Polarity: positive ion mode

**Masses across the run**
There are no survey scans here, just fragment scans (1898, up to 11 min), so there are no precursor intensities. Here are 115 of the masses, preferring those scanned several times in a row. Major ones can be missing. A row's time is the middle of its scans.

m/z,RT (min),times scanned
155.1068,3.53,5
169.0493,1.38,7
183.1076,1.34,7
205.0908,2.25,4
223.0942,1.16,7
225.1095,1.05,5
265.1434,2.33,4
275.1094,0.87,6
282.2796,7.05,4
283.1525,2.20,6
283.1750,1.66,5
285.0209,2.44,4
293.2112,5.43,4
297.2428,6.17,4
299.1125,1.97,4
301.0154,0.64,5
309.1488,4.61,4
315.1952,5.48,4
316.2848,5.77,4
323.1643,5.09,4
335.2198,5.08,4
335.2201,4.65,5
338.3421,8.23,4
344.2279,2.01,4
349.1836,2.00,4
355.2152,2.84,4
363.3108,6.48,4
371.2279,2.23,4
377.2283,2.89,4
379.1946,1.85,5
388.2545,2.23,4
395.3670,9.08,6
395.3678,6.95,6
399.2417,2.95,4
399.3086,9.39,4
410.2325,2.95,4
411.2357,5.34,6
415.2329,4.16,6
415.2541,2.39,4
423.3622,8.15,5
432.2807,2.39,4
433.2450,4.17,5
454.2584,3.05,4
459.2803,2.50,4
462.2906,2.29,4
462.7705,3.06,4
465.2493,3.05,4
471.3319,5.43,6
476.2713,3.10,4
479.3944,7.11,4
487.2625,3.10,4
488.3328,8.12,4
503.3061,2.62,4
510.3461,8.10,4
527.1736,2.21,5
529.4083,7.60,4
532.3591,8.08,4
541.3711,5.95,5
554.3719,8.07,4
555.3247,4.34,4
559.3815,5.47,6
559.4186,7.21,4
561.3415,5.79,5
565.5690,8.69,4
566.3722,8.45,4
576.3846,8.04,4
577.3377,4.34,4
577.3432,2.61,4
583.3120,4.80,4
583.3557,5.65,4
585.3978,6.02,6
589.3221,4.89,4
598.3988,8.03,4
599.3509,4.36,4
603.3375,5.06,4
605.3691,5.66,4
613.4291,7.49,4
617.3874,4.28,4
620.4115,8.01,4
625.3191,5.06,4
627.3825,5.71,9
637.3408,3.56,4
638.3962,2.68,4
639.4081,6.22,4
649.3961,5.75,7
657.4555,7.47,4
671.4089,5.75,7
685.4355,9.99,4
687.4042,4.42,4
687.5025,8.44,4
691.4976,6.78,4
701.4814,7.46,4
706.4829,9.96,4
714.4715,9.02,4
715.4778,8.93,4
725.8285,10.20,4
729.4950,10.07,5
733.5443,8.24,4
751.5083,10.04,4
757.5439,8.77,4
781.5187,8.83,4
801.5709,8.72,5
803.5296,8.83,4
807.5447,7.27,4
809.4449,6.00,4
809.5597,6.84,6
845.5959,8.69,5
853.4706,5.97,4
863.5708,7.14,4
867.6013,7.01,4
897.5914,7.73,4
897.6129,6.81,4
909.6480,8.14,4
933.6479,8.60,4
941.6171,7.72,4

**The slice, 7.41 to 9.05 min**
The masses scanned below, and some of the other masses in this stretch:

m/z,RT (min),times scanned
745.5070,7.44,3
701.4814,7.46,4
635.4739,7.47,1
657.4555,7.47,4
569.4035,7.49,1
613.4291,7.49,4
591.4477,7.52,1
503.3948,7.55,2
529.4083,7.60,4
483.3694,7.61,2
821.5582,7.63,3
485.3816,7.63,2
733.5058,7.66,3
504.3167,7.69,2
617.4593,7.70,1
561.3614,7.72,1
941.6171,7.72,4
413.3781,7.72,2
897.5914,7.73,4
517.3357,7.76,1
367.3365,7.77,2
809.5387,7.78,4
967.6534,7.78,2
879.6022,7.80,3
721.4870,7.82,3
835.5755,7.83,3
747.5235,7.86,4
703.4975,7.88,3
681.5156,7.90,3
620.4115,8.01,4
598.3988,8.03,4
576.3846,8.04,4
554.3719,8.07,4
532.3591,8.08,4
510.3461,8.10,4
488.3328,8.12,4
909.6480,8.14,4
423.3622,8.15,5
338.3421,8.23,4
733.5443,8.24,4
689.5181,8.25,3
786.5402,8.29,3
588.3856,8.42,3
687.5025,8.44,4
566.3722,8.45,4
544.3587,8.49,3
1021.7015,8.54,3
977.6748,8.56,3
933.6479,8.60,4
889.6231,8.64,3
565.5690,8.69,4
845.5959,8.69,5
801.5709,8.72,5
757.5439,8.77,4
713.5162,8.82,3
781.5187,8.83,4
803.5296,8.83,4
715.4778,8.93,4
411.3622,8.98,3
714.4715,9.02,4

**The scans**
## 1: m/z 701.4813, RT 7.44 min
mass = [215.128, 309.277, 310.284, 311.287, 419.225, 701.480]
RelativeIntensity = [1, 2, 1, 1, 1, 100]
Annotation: [M+Na]+ of C36H70O11; a weak lead is CCCCCCCCC=CCCCCCCCC(=O)OCCOCCOCCOCCOCCOCCOCCOCCOCCO or something close to it.
Annotated peaks:
- 215.128 C11H19O4+
- 419.225 C18H36NaO9+
- 701.480 precursor

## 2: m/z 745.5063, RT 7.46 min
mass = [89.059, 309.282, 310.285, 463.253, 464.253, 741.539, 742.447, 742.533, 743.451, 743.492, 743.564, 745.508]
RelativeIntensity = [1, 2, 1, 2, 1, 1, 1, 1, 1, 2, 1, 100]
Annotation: Composition C38H74NaO12+; not identified further. This scan alone may not settle the call.

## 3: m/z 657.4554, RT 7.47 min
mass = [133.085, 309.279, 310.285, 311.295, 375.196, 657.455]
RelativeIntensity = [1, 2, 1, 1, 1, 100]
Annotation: [M+Na]+ of C34H66O10; a weak lead is CCCCCCCCC=CCCCCCCCC(=O)OCCOCCOCCOCCOCCOCCOCCOCCO or something close to it. Class: Fatty Acyls.
Annotated peaks:
- 309.279 C20H37O2+
- 311.295 C20H39O2+
- 657.455 precursor

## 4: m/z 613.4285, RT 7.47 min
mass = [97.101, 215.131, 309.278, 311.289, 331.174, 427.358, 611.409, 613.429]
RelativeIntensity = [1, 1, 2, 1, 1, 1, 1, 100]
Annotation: Ion formula probably C32H62NaO9+. This scan alone may not settle the call.

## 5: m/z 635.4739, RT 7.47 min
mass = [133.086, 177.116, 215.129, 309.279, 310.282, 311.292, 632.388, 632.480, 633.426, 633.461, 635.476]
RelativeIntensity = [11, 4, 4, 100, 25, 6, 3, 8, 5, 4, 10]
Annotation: Comes out with scan 3, and together they fit one molecule, C34H66O10, as [M+Na]+ there and [M+H]+ here. [M+H]+ of C34H66O10; a weak lead is CCCCCCCCC=CCCCCCCCC(=O)OCCOCCOCCOCCOCCOCCOCCOCCO or something close to it. Class: Fatty Acyls. This scan alone may not settle the call.
Annotated peaks:
- 309.279 C20H37O2+
- 635.476 precursor

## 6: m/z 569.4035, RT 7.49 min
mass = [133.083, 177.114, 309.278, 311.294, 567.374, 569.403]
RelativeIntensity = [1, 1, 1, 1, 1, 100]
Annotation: Ion formula probably C30H58NaO8+. This scan alone may not settle the call.

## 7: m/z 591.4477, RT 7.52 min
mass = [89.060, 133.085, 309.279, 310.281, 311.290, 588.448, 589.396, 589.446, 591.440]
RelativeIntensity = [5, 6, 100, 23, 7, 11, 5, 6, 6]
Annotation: Likely formula C32H62O9 ([M+H]+, ion C32H63O9+). Class: Fatty Acyls.
Ranked candidates for C32H62O9 [M+H]+:
- CCCCCCCCC=CCCCCCCCC(=O)OCCOCCOCCOCCOCCOCCOCCO (in silico) 0.18
- other 0.82
Annotated peaks:
- 309.279 C20H37O2+
- 591.440 precursor

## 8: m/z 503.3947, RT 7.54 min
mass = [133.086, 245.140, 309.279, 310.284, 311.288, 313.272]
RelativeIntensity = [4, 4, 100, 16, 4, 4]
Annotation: Likely formula C28H54O7 ([M+H]+, ion C28H55O7+). Class: Fatty Acyls.
Annotated peaks:
- 309.279 C20H37O2+
- 313.272 C19H37O3+

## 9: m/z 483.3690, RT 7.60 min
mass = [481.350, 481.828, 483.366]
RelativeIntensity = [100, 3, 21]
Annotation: Ion formula probably C28H51O6+. This scan alone may not settle the call.

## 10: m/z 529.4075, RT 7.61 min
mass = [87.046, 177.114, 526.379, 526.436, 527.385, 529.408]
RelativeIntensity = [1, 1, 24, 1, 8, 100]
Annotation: Ion formula probably C28H58NaO7+. Another ion of the same compound would help confirm this.

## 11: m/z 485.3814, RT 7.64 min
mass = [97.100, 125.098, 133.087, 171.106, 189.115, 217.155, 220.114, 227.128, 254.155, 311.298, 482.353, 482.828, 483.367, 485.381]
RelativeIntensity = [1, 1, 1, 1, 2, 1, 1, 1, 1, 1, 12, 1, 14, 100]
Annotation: Ion formula probably C26H54NaO6+. This scan alone may not settle the call.

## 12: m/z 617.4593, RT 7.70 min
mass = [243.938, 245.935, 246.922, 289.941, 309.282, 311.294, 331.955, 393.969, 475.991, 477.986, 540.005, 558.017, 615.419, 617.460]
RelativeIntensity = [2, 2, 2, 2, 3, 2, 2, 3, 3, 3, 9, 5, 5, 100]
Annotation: Ion formula probably C32H66NaO9+. Another ion of the same compound would help confirm this.

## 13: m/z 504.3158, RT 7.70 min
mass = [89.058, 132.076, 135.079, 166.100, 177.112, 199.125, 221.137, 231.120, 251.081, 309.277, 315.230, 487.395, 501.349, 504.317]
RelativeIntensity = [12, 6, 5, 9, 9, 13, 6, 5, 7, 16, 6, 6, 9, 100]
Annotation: Ion formula probably C25H46NO9+. This scan alone may not settle the call.

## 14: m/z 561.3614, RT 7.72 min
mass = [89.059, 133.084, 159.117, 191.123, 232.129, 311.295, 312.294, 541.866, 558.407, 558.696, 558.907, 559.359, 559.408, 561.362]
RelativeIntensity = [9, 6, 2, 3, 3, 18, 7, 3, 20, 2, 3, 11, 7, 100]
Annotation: Small ions: 159.117 C12H15+. No formula scored well. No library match.

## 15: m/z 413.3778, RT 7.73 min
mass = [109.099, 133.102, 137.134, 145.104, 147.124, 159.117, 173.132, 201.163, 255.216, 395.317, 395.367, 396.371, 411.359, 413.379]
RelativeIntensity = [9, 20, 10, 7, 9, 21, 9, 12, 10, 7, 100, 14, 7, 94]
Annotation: Likely formula C29H48O ([M+H]+, ion C29H49O+). Class: Steroids and steroid derivatives.
Ranked candidates for C29H48O [M+H]+:
- 4,4-dimethyl-8,14-cholestadien-3beta-ol, CC(C)CCCC(C)C1CC=C2C3=C(CCC21C)C1(C)CCC(O)C(C)(C)C1CC3 0.10
- CC(C)CCCC(C)C1CCC2C3=CC=C4CCC(O)CCC4(C)C(CCC21C)C3 0.05
- other 0.85
Annotated peaks:
- 133.102 C10H13+
- 159.117 C12H15+
- 173.132 C13H17+
- 201.163 C15H21+
- 395.367 C29H47+ (loss of H2O)
- 413.379 precursor

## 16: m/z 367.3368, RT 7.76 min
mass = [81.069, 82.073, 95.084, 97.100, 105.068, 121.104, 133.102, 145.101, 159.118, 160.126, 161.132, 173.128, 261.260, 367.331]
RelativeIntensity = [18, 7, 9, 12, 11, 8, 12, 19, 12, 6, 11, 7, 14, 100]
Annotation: Small ions: 161.132 C12H17+, 145.101 C11H13+, 97.100 C7H13+, 81.069 C6H9+. No formula scored well. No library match.

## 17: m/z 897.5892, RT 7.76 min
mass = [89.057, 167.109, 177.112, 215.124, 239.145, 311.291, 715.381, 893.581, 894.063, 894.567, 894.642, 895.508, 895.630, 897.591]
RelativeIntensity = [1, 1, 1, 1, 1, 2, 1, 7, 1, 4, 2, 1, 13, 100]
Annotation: Ion formula probably C44H90KO15+. Another ion of the same compound would help confirm this.

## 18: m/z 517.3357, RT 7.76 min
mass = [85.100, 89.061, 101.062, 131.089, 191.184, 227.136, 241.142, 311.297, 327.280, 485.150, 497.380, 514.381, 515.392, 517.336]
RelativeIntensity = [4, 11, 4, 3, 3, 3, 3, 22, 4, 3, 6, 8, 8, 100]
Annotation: Ion formula probably C27H49O9+. This scan alone may not settle the call.

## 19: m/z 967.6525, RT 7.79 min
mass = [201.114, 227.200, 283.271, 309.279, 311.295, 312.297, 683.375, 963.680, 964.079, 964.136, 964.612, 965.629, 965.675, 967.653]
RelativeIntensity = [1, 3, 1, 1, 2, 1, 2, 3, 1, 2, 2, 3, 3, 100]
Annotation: Ion formula probably C48H96NaO17+. Another ion of the same compound would help confirm this.

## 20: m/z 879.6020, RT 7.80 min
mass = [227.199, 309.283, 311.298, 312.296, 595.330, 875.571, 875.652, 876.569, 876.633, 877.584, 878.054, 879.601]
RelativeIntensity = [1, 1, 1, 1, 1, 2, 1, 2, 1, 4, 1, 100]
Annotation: Ion formula probably C44H88NaO15+. Another ion of the same compound would help confirm this.

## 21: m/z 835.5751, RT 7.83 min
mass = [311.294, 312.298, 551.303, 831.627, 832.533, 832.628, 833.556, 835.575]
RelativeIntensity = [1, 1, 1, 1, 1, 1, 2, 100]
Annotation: Ion formula probably C42H84NaO14+. Another ion of the same compound would help confirm this.

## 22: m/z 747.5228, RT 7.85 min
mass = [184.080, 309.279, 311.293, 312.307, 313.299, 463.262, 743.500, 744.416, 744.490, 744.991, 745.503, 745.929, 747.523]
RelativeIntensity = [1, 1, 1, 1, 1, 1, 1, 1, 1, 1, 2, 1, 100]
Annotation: Ion formula probably C38H76NaO12+.

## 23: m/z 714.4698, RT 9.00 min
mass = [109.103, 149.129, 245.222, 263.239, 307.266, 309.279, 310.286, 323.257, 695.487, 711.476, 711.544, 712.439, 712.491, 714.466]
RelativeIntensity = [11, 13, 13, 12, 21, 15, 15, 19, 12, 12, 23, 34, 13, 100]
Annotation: Ion formula probably C38H69NO9P+.

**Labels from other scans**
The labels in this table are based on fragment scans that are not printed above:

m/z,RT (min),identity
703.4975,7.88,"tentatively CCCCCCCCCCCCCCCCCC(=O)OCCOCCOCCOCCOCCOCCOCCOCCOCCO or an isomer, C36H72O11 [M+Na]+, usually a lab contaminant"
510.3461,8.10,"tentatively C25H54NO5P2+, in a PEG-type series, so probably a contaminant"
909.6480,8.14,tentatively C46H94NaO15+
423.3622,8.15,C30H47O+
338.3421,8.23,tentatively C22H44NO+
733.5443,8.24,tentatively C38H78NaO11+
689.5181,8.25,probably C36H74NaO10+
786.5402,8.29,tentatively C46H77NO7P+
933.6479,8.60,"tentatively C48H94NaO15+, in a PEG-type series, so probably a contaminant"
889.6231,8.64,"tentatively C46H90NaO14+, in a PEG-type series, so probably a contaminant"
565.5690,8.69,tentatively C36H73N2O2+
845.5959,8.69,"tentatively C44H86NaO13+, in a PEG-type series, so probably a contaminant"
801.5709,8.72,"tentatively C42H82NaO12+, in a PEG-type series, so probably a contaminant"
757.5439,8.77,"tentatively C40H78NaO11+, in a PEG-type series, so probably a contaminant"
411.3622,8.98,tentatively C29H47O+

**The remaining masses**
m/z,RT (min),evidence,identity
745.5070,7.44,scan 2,probably C38H74NaO12+
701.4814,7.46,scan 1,"tentatively CCCCCCCCC=CCCCCCCCC(=O)OCCOCCOCCOCCOCCOCCOCCOCCOCCO or an isomer, C36H70O11 [M+Na]+, usually a lab contaminant"
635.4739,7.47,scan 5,"tentatively CCCCCCCCC=CCCCCCCCC(=O)OCCOCCOCCOCCOCCOCCOCCOCCO or an isomer, C34H66O10 [M+H]+, usually a lab contaminant"
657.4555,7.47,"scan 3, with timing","probably [M+Na]+ of the molecule that gives 635.4739 (C34H66O10), usually a lab contaminant"
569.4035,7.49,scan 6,tentatively C30H58NaO8+
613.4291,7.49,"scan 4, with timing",probably [M+Na]+ of the molecule that gives 591.4477 (C32H62O9)
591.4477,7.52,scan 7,probably C32H62O9 [M+H]+
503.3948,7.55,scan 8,probably C28H54O7 [M+H]+
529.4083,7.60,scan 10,tentatively C28H58NaO7+
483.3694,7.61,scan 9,tentatively C28H51O6+
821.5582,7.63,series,"likely a PEG-type polymer or detergent, one of a series 44.026 Da apart in neutral mass"
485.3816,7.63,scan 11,tentatively C26H54NaO6+
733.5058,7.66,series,"likely a PEG-type polymer or detergent, one of a series 44.026 Da apart in neutral mass"
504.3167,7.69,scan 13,tentatively C25H46NO9+
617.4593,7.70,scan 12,tentatively C32H66NaO9+
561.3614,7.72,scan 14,no label
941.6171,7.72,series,"likely a PEG-type polymer or detergent, one of a series 44.026 Da apart in neutral mass"
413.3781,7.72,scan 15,probably C29H48O [M+H]+
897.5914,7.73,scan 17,"tentatively C44H90KO15+, in a PEG-type series, so probably a contaminant"
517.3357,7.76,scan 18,tentatively C27H49O9+
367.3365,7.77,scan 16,no label
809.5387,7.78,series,"likely a PEG-type polymer or detergent, one of a series 44.026 Da apart in neutral mass"
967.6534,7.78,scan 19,tentatively C48H96NaO17+
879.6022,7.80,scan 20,tentatively C44H88NaO15+
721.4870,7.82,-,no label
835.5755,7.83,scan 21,tentatively C42H84NaO14+
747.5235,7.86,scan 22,tentatively C38H76NaO12+
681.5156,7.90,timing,"probably [M+H]+ of the molecule that gives 703.4975 (C36H72O11), usually a lab contaminant"
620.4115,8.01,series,"likely a PEG-type polymer or detergent, one of a series 44.026 Da apart in neutral mass"
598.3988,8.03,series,"likely a PEG-type polymer or detergent, one of a series 44.026 Da apart in neutral mass"
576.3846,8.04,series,"likely a PEG-type polymer or detergent, one of a series 44.026 Da apart in neutral mass"
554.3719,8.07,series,"likely a PEG-type polymer or detergent, one of a series 44.026 Da apart in neutral mass"
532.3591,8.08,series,"likely a PEG-type polymer or detergent, one of a series 44.026 Da apart in neutral mass"
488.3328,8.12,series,"likely a PEG-type polymer or detergent, one of a series 44.026 Da apart in neutral mass"
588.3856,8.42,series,"likely a PEG-type polymer or detergent, one of a series 44.026 Da apart in neutral mass"
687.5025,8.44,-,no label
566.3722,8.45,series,"likely a PEG-type polymer or detergent, one of a series 44.026 Da apart in neutral mass"
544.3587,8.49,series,"likely a PEG-type polymer or detergent, one of a series 44.026 Da apart in neutral mass"
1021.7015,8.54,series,"likely a PEG-type polymer or detergent, one of a series 44.026 Da apart in neutral mass"
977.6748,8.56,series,"likely a PEG-type polymer or detergent, one of a series 44.026 Da apart in neutral mass"
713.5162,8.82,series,"likely a PEG-type polymer or detergent, one of a series 44.026 Da apart in neutral mass"
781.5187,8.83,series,"likely a PEG-type polymer or detergent, one of a series 44.026 Da apart in neutral mass"
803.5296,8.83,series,"likely a PEG-type polymer or detergent, one of a series 44.026 Da apart in neutral mass"
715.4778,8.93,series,"likely a PEG-type polymer or detergent, one of a series 44.026 Da apart in neutral mass"
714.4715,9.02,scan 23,"tentatively C38H69NO9P+, in a PEG-type series, so probably a contaminant"

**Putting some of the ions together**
- At 7.47 min, 2 masses probably come from one molecule, tentatively CCCCCCCCC=CCCCCCCCC(=O)OCCOCCOCCOCCOCCOCCOCCOCCO or an isomer (C34H66O10), usually a lab contaminant: 635.4739 [M+H]+ and 657.4555 [M+Na]+.
- At 7.52 min, 2 masses probably come from one molecule, C32H62O9: 591.4477 [M+H]+ and 613.4291 [M+Na]+.
- At 7.88 min, 2 masses probably come from one molecule, tentatively CCCCCCCCCCCCCCCCCC(=O)OCCOCCOCCOCCOCCOCCOCCOCCOCCO or an isomer (C36H72O11), usually a lab contaminant: 703.4975 [M+Na]+ and 681.5156 [M+H]+.